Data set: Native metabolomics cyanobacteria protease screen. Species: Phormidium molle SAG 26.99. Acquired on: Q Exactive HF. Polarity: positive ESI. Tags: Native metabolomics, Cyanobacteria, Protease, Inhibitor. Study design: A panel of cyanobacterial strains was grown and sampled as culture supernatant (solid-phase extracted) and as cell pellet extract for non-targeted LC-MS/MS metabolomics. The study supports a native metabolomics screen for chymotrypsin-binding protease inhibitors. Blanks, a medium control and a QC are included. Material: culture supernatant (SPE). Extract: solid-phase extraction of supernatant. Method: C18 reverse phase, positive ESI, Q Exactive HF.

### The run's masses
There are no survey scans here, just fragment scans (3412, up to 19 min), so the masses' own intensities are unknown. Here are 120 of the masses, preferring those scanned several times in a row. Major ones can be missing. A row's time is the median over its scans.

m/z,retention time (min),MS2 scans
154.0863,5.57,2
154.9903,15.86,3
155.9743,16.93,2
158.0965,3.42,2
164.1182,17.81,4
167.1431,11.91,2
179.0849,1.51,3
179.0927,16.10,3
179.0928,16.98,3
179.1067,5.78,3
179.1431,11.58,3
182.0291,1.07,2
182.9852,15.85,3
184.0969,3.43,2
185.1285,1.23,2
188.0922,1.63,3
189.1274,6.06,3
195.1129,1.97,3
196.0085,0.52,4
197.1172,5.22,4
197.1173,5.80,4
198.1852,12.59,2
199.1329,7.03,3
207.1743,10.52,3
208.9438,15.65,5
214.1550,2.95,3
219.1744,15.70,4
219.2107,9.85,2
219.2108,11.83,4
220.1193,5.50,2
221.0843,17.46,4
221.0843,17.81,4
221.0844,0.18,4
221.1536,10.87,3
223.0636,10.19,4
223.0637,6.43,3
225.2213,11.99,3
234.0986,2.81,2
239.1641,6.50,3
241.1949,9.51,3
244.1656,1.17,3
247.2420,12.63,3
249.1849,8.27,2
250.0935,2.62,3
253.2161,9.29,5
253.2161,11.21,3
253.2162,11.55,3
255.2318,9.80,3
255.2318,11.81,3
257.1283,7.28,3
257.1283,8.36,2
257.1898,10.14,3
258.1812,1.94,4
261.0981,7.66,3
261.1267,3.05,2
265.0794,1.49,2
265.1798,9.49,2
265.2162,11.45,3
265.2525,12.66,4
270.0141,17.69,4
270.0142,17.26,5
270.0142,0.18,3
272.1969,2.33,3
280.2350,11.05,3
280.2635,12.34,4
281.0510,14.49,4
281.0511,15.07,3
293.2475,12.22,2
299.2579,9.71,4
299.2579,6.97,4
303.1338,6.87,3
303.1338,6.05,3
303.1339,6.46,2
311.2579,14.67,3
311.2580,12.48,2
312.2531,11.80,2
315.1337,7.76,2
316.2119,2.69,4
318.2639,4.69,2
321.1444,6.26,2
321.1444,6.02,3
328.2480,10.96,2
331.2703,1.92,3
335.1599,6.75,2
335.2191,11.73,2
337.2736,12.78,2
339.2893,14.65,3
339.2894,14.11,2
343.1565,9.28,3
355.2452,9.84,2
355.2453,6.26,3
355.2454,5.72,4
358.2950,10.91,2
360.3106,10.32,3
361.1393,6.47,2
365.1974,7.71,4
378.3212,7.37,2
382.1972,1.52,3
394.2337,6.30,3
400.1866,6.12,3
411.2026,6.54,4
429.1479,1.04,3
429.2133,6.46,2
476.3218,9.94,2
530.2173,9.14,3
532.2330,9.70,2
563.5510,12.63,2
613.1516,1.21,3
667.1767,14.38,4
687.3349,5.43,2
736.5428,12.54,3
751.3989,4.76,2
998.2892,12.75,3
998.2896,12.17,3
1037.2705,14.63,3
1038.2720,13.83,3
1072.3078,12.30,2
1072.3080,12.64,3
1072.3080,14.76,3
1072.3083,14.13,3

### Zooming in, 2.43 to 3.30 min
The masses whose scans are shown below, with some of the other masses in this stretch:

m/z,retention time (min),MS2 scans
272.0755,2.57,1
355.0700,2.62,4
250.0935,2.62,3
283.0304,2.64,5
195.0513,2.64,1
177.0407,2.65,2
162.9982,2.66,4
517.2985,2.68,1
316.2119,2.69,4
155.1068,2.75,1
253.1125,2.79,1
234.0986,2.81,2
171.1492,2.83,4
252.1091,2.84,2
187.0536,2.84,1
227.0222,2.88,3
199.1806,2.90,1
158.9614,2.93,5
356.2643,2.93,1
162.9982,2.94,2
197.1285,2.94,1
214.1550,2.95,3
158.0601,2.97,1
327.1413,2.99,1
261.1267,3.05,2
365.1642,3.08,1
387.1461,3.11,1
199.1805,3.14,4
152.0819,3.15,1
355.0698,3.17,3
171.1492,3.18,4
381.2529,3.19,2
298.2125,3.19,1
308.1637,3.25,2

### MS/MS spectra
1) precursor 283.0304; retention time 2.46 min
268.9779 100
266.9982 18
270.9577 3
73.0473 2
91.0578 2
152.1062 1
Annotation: Reads as inorganic or metal-containing ion. Confidence 0.80.

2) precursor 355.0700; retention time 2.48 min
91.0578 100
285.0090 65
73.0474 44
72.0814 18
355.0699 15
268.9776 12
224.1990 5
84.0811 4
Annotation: Reads as siloxane background ion. Confidence 0.95.

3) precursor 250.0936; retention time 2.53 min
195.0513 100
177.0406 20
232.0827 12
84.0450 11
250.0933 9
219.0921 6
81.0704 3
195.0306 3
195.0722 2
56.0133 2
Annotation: Formula candidates: C10H20NO2S2+ 0.11. Losses from the precursor: H2O to 232.0827. By mass alone: 84.0450 C4H6NO+.

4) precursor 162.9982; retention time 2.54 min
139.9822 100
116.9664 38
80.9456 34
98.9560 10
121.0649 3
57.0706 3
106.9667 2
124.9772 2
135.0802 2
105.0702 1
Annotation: Reads as inorganic or metal-containing ion. Confidence 0.80.

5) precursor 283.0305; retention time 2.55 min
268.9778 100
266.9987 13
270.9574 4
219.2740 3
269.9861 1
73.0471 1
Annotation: Reads as inorganic or metal-containing ion. Confidence 0.80.

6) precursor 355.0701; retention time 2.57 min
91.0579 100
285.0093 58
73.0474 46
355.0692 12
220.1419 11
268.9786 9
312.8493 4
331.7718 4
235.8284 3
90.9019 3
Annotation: Reads as siloxane background ion. Confidence 0.95.

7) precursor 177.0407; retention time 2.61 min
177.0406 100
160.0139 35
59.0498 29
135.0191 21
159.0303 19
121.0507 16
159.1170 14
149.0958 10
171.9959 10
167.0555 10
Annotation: Losses from the precursor: NH3 to 160.0139, H2O to 159.0303. By mass alone: 121.0507 C5H5N4+.

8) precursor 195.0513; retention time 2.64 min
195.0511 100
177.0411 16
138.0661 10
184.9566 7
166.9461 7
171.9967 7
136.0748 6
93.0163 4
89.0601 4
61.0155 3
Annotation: Losses from the precursor: H2O to 177.0411. By mass alone: 89.0601 C4H9O2+. Often a marker: 89.0601 (polyethylene glycol unit); isomers are possible.

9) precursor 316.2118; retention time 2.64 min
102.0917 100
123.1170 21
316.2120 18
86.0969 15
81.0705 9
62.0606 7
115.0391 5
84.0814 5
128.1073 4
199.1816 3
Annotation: C16H30NO5+; most likely C16H29NO5 as [M+H]+. No structure assigned. Confidence 0.97. Class: Fatty Acyls.
Peaks: m/z 62.0606 C2H8NO+; m/z 81.0705 C6H9+; m/z 84.0814 C5H10N+; m/z 86.0969 C5H12N+; m/z 102.0917 C5H12NO+; m/z 115.0391 C5H7O3+; m/z 123.1170 C9H15+; m/z 128.1073 C7H14NO+; m/z 316.2120 C16H30NO5+ precursor
Structure candidates for C16H29NO5 [M+H]+, most likely first: COC(=O)CCC(=O)OCCN1C(C)(C)CC(O)CC1(C)C (10%); CC1(C)CC(OC(=O)CCCC(=O)O)CC(C)(C)N1CCO (in silico) (4%); COC(=O)CCC(=O)OC1CC(C)(C)N(CCO)C(C)(C)C1 (in silico) (4%); something else (82%)

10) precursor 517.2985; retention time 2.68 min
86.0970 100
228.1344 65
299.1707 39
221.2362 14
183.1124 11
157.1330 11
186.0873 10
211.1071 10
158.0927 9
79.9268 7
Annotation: Tentatively CCC(C)C(NC(=O)C(N)CC(C)C)C(=O)NC(CC(N)=O)C(=O)NC(C)C(=O)NC(CO)C(=O)O or a related isomer (C22H40N6O8, [M+H]+). Confidence 0.51.
Peaks: m/z 86.0970 C5H12N+; m/z 158.0927 C6H12N3O2+; m/z 186.0873 C7H12N3O3+; m/z 228.1344 C10H18N3O3+; m/z 299.1707 C12H27O8+

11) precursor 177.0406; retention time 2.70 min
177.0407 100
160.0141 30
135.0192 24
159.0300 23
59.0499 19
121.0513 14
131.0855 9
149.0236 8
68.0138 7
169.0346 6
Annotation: Formula candidates: C7H5N4O2+ 0.85. Top candidate: [M+H]+ of C7H4N4O2. If C7H5N4O2+: assigned ions: 121.0513 C5H5N4+, 68.0138 C3H2NO+. Losses from the precursor: NH3 to 160.0141, H2O to 159.0300.

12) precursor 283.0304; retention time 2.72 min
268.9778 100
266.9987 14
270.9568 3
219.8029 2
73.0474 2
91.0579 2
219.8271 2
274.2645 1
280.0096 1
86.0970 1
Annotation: Reads as inorganic or metal-containing ion. Confidence 0.80.

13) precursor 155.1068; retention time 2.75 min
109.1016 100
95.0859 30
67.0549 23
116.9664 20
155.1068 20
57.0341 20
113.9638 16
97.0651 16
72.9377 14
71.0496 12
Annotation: Ion formula C9H15O2+; adduct and structure open. Confidence 1.00.
Peaks: m/z 57.0341 C3H5O+ (C6H10O lost); m/z 67.0549 C5H7+ (C4H8O2 lost); m/z 71.0496 C4H7O+ (C5H8O lost); m/z 95.0859 C7H11+ (C2H4O2 lost); m/z 97.0651 C6H9O+ (C3H6O lost); m/z 109.1016 C8H13+ (CH2O2 lost); m/z 155.1068 C9H15O2+ precursor

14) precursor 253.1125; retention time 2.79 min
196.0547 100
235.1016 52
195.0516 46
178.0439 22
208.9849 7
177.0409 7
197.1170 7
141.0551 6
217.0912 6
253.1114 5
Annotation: Losses from the precursor: H2O to 235.1016.

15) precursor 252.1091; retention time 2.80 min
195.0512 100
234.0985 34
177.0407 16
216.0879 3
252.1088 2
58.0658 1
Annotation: Losses from the precursor: H2O to 234.0985.

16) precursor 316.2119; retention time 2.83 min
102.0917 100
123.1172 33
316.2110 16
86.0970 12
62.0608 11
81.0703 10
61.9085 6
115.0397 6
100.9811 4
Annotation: C16H30NO5+; most likely C16H29NO5 as [M+H]+. No structure assigned. Confidence 0.96. Class: Fatty Acyls.
Peaks: m/z 62.0608 C2H8NO+; m/z 81.0703 C6H9+; m/z 86.0970 C5H12N+; m/z 102.0917 C5H12NO+; m/z 115.0397 C5H7O3+; m/z 123.1172 C9H15+; m/z 316.2110 C16H30NO5+ precursor
Structure candidates for C16H29NO5 [M+H]+, most likely first: COC(=O)CCC(=O)OCCN1C(C)(C)CC(O)CC1(C)C (10%); CC1(C)CC(OC(=O)CCCC(=O)O)CC(C)(C)N1CCO (in silico) (4%); COC(=O)CCC(=O)OC1CC(C)(C)N(CCO)C(C)(C)C1 (in silico) (4%); something else (82%)

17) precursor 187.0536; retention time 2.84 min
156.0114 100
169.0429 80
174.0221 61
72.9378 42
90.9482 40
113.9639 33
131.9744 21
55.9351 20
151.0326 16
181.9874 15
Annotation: Best ion formula, uncertain: C7H11N2O2S+. The call may need more than this one scan. Confidence 0.84.
Peaks: m/z 113.9639 C3NO2S+ (C4H11N lost); m/z 151.0326 C7H7N2S+ (2 H2O lost); m/z 156.0114 C6H6NO2S+ (CH5N lost); m/z 169.0429 C7H9N2OS+ (H2O lost)
Structure candidates for C7H10N2O2S [M+H]+, most likely first: 2-(1-hydroxyethyl)-N-methyl-1,3-thiazole-4-carboxamide, CNC(=O)c1csc(C(C)O)n1 (34%); something else (66%)

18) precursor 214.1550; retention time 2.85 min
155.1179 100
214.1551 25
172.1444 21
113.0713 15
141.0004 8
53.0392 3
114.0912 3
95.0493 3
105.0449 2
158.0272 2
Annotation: C10H20N3O2+; most likely C10H19N3O2 as [M+H]+. No structure assigned. Confidence 0.92.
Peaks: m/z 113.0713 C5H9N2O+; m/z 155.1179 C8H15N2O+ (C2H5NO lost); m/z 172.1444 C8H18N3O+ (C2H2O lost); m/z 214.1551 C10H20N3O2+ precursor
Structure candidates for C10H19N3O2 [M+H]+, most likely first: CC(=O)NCCCCN1CCCNC1=O (in silico) (13%); something else (87%)

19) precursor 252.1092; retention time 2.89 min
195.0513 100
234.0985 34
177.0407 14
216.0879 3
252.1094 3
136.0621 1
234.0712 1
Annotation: Ion C10H14N5O3+; neutral C10H13N5O3, RDBE 7; structure open.
Peaks: m/z 177.0407 C7H5N4O2+ (C3H9NO lost); m/z 195.0513 C7H7N4O3+ (C3H7N lost); m/z 234.0985 C10H12N5O2+ (H2O lost); m/z 252.1094 C10H14N5O3+ precursor

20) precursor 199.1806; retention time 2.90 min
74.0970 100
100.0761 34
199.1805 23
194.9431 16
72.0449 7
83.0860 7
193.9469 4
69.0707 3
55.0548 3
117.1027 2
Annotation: C11H23N2O+; most likely C11H22N2O as [M+H]+. No structure assigned. Confidence 0.95. Class: Organic carbonic acids and derivatives.
Peaks: m/z 72.0449 C3H6NO+; m/z 74.0970 C4H12N+; m/z 83.0860 C6H11+; m/z 100.0761 C5H10NO+ (C6H13N lost); m/z 199.1805 C11H23N2O+ precursor
Structure candidates for C11H22N2O [M+H]+, most likely first: 3-cyclohexyl-1,1-diethylurea, CCN(CC)C(=O)NC1CCCCC1 (20%); something else (80%)

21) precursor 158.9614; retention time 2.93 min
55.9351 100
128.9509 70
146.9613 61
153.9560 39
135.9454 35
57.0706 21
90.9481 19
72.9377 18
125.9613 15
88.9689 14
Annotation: Reads as salt cluster ion. Confidence 0.80.

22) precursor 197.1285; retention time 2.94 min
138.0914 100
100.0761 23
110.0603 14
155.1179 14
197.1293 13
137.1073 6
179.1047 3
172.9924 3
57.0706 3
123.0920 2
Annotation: Ion formula C10H17N2O2+; adduct and structure open. Confidence 1.00.
Peaks: m/z 100.0761 C5H10NO+ (C5H7NO lost); m/z 110.0603 C6H8NO+ (C4H9NO lost); m/z 137.1073 C8H13N2+ (C2H4O2 lost); m/z 138.0914 C8H12NO+ (C2H5NO lost); m/z 155.1179 C8H15N2O+ (C2H2O lost); m/z 197.1293 C10H17N2O2+ precursor

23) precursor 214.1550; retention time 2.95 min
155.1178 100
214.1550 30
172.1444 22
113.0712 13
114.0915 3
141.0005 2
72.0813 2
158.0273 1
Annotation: C10H20N3O2+; most likely C10H19N3O2 as [M+H]+. No structure assigned. Confidence 0.92.
Peaks: m/z 113.0712 C5H9N2O+; m/z 155.1178 C8H15N2O+ (C2H5NO lost); m/z 172.1444 C8H18N3O+ (C2H2O lost); m/z 214.1550 C10H20N3O2+ precursor
Structure candidates for C10H19N3O2 [M+H]+, most likely first: CC(=O)NCCCCN1CCCNC1=O (in silico) (13%); something else (87%)

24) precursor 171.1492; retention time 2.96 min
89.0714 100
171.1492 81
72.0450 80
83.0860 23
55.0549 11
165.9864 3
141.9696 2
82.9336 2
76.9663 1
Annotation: C9H19N2O+; most likely C9H18N2O as [M+H]+. No structure assigned. Confidence 0.90.
Peaks: m/z 55.0549 C4H7+; m/z 72.0450 C3H6NO+ (C6H13N lost); m/z 83.0860 C6H11+ (C3H8N2O lost); m/z 89.0714 C3H9N2O+ (C6H10 lost); m/z 171.1492 C9H19N2O+ precursor
Structure candidates for C9H18N2O [M+H]+, most likely first: 3-Cyclohexyl-1,1-dimethylurea, CN(C)C(=O)NC1CCCCC1 (28%); something else (72%)

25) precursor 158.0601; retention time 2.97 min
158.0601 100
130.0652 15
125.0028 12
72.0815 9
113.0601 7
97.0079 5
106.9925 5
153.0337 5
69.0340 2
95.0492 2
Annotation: Best ion formula, uncertain: C10H8NO+. The call may need more than this one scan.

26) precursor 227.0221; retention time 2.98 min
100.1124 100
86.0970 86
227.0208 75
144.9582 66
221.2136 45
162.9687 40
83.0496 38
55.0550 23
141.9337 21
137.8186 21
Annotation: Reads as inorganic or metal-containing ion. This scan alone may not settle the call. Confidence 0.78.

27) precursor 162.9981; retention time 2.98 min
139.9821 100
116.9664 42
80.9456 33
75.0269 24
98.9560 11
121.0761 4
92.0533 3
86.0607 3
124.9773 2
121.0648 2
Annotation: Reads as inorganic or metal-containing ion. Confidence 0.80.

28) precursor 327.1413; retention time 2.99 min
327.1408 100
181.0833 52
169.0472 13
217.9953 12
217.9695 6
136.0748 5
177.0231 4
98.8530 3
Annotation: Best ion formula, uncertain: C14H24NaO7+. Confidence 0.50.
Peaks: m/z 169.0472 C6H10NaO4+; m/z 181.0833 C8H14NaO3+; m/z 327.1408 C14H24NaO7+ precursor

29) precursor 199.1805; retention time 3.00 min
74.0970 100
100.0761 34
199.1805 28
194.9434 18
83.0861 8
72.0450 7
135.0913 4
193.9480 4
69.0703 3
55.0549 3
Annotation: C11H23N2O+; most likely C11H22N2O as [M+H]+. No structure assigned. Confidence 0.94. Class: Organic carbonic acids and derivatives.
Peaks: m/z 72.0450 C3H6NO+; m/z 74.0970 C4H12N+; m/z 83.0861 C6H11+; m/z 100.0761 C5H10NO+ (C6H13N lost); m/z 199.1805 C11H23N2O+ precursor
Structure candidates for C11H22N2O [M+H]+, most likely first: 3-cyclohexyl-1,1-diethylurea, CCN(CC)C(=O)NC1CCCCC1 (20%); something else (80%)

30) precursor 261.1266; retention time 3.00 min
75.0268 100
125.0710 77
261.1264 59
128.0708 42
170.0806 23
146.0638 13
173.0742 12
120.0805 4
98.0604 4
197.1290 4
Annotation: Ion formula C11H21N2O3S+; adduct and structure open. Confidence 0.95. Class: Carboxylic acids and derivatives.
Peaks: m/z 75.0268 C3H7S+; m/z 98.0604 C5H8NO+; m/z 120.0805 C8H10N+; m/z 125.0710 C6H9N2O+; m/z 128.0708 C6H10NO2+; m/z 146.0638 C6H12NOS+; m/z 173.0742 C7H13N2OS+ (C4H8O2 lost); m/z 197.1290 C10H17N2O2+ (CH4OS lost); m/z 261.1264 C11H21N2O3S+ precursor

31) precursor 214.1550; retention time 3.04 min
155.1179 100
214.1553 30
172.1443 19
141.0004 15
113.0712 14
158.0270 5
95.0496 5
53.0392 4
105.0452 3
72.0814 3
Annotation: C10H20N3O2+; most likely C10H19N3O2 as [M+H]+. No structure assigned. Confidence 0.91.
Peaks: m/z 53.0392 C4H5+; m/z 95.0496 C6H7O+; m/z 113.0712 C5H9N2O+; m/z 155.1179 C8H15N2O+ (C2H5NO lost); m/z 172.1443 C8H18N3O+ (C2H2O lost); m/z 214.1553 C10H20N3O2+ precursor
Structure candidates for C10H19N3O2 [M+H]+, most likely first: CC(=O)NCCCCN1CCCNC1=O (in silico) (13%); something else (87%)

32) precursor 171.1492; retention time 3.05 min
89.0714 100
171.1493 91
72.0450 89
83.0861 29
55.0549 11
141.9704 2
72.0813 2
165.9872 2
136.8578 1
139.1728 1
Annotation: C9H19N2O+; most likely C9H18N2O as [M+H]+. No structure assigned. Confidence 0.90.
Peaks: m/z 55.0549 C4H7+; m/z 72.0450 C3H6NO+ (C6H13N lost); m/z 83.0861 C6H11+ (C3H8N2O lost); m/z 89.0714 C3H9N2O+ (C6H10 lost); m/z 171.1493 C9H19N2O+ precursor
Structure candidates for C9H18N2O [M+H]+, most likely first: 3-Cyclohexyl-1,1-dimethylurea, CN(C)C(=O)NC1CCCCC1 (28%); something else (72%)

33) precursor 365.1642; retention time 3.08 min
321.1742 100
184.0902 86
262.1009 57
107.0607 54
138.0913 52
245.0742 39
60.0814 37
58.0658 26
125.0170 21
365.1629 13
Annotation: Losses from the precursor: CO2 to 321.1742. By mass alone: 138.0913 C8H12NO+, 107.0607 C6H7N2+.

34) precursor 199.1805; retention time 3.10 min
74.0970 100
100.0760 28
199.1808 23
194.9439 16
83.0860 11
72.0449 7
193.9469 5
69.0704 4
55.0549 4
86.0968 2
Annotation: C11H23N2O+; most likely C11H22N2O as [M+H]+. No structure assigned. Confidence 0.95. Class: Organic carbonic acids and derivatives.
Peaks: m/z 72.0449 C3H6NO+; m/z 74.0970 C4H12N+; m/z 83.0860 C6H11+; m/z 100.0760 C5H10NO+ (C6H13N lost); m/z 199.1808 C11H23N2O+ precursor
Structure candidates for C11H22N2O [M+H]+, most likely first: 3-cyclohexyl-1,1-diethylurea, CCN(CC)C(=O)NC1CCCCC1 (20%); something else (80%)

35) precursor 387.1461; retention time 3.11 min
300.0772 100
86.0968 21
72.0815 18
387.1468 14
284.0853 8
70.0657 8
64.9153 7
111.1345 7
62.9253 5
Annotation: By mass alone: 86.0968 C5H12N+, 70.0657 C4H8N+. Often a marker: 86.0968 (leucine or isoleucine immonium); isomers are possible.

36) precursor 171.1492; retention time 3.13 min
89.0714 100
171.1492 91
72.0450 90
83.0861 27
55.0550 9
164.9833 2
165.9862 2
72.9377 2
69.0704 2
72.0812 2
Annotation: C9H19N2O+; most likely C9H18N2O as [M+H]+. No structure assigned. Confidence 0.90.
Peaks: m/z 55.0550 C4H7+; m/z 72.0450 C3H6NO+ (C6H13N lost); m/z 83.0861 C6H11+ (C3H8N2O lost); m/z 89.0714 C3H9N2O+ (C6H10 lost); m/z 171.1492 C9H19N2O+ precursor
Structure candidates for C9H18N2O [M+H]+, most likely first: 3-Cyclohexyl-1,1-dimethylurea, CN(C)C(=O)NC1CCCCC1 (28%); something else (72%)

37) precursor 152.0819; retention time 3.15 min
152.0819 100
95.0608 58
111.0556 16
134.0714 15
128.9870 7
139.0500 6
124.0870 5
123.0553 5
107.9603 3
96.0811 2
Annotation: Ion formula C7H10N3O+; adduct and structure open. Confidence 0.99. Class: Diazines.
Peaks: m/z 95.0608 C5H7N2+ (C2H3NO lost); m/z 96.0811 C6H10N+ (CN2O lost); m/z 111.0556 C5H7N2O+ (C2H3N lost); m/z 123.0553 C6H7N2O+ (CH3N lost); m/z 124.0870 C6H10N3+ (CO lost); m/z 134.0714 C7H8N3+ (H2O lost); m/z 152.0819 C7H10N3O+ precursor

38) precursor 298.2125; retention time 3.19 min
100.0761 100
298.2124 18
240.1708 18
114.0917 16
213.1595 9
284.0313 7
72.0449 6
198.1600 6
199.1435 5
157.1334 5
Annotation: C15H28N3O3+; most likely C15H27N3O3 as [M+H]+. No structure assigned. Confidence 0.83.
Peaks: m/z 72.0449 C3H6NO+; m/z 100.0761 C5H10NO+; m/z 114.0917 C6H12NO+; m/z 157.1334 C8H17N2O+; m/z 198.1600 C10H20N3O+; m/z 213.1595 C11H21N2O2+ (C4H7NO lost); m/z 240.1708 C12H22N3O2+ (C3H6O lost); m/z 298.2124 C15H28N3O3+ precursor

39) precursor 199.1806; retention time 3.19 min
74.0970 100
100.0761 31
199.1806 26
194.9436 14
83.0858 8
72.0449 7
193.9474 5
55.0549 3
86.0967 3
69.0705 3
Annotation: C11H23N2O+; most likely C11H22N2O as [M+H]+. No structure assigned. Confidence 0.95. Class: Organic carbonic acids and derivatives.
Peaks: m/z 72.0449 C3H6NO+; m/z 74.0970 C4H12N+; m/z 83.0858 C6H11+; m/z 100.0761 C5H10NO+ (C6H13N lost); m/z 199.1806 C11H23N2O+ precursor
Structure candidates for C11H22N2O [M+H]+, most likely first: 3-cyclohexyl-1,1-diethylurea, CCN(CC)C(=O)NC1CCCCC1 (20%); something else (80%)

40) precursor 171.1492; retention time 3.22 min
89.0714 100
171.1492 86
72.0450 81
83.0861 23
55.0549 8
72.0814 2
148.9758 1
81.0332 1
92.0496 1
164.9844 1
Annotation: C9H19N2O+; most likely C9H18N2O as [M+H]+. No structure assigned. Confidence 0.91.
Peaks: m/z 55.0549 C4H7+; m/z 72.0450 C3H6NO+ (C6H13N lost); m/z 83.0861 C6H11+ (C3H8N2O lost); m/z 89.0714 C3H9N2O+ (C6H10 lost); m/z 171.1492 C9H19N2O+ precursor
Structure candidates for C9H18N2O [M+H]+, most likely first: 3-Cyclohexyl-1,1-dimethylurea, CN(C)C(=O)NC1CCCCC1 (28%); something else (72%)

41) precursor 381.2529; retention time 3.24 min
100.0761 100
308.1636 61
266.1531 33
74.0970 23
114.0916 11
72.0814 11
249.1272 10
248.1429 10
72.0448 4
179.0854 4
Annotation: By mass alone: 114.0916 C6H12NO+, 100.0761 C5H10NO+, 74.0970 C4H12N+, 72.0814 C4H10N+.

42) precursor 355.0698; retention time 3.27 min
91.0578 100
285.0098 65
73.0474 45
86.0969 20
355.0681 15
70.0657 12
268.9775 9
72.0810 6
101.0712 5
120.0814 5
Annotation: Reads as siloxane background ion. Confidence 0.95.

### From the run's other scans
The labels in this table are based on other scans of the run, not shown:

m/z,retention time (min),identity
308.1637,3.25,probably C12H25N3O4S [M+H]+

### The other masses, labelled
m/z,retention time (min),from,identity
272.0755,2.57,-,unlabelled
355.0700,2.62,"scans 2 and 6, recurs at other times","probably a siloxane background ion (perhaps background, or a peak's tail)"
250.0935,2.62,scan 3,unlabelled
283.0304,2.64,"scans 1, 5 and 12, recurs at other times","probably an inorganic or metal-containing ion (perhaps background, or a peak's tail)"
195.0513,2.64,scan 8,unlabelled
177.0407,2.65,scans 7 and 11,unlabelled
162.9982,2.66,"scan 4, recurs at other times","probably an inorganic or metal-containing ion (perhaps background, or a peak's tail)"
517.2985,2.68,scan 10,"tentatively CCC(C)C(NC(=O)C(N)CC(C)C)C(=O)NC(CC(N)=O)C(=O)NC(C)C(=O)NC(CO)C(=O)O or an isomer, C22H40N6O8 [M+H]+"
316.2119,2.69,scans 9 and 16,probably C16H29NO5 [M+H]+
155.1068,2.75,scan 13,C9H15O2+
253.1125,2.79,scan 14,unlabelled
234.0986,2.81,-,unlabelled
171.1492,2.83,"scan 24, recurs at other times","probably C9H18N2O [M+H]+ (perhaps background, or a peak's tail)"
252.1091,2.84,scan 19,C10H14N5O3+
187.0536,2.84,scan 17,tentatively C7H11N2O2S+
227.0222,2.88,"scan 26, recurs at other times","probably an inorganic or metal-containing ion (perhaps background, or a peak's tail)"
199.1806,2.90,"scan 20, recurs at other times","probably C11H22N2O [M+H]+ (perhaps background, or a peak's tail)"
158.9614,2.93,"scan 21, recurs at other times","probably a salt cluster ion (perhaps background, or a peak's tail)"
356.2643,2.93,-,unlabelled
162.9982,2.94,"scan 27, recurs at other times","probably an inorganic or metal-containing ion (perhaps background, or a peak's tail)"
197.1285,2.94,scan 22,C10H17N2O2+
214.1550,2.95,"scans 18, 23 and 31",probably C10H19N3O2 [M+H]+
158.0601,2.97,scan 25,tentatively C10H8NO+
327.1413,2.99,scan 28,tentatively C14H24NaO7+
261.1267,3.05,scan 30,C11H21N2O3S+
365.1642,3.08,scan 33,unlabelled
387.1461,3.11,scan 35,unlabelled
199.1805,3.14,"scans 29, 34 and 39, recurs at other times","probably C11H22N2O [M+H]+ (perhaps background, or a peak's tail)"
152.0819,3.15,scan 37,C7H10N3O+
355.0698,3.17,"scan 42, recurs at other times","probably a siloxane background ion (perhaps background, or a peak's tail)"
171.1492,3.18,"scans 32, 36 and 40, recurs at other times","probably C9H18N2O [M+H]+ (perhaps background, or a peak's tail)"
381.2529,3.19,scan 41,unlabelled
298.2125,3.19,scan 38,probably C15H27N3O3 [M+H]+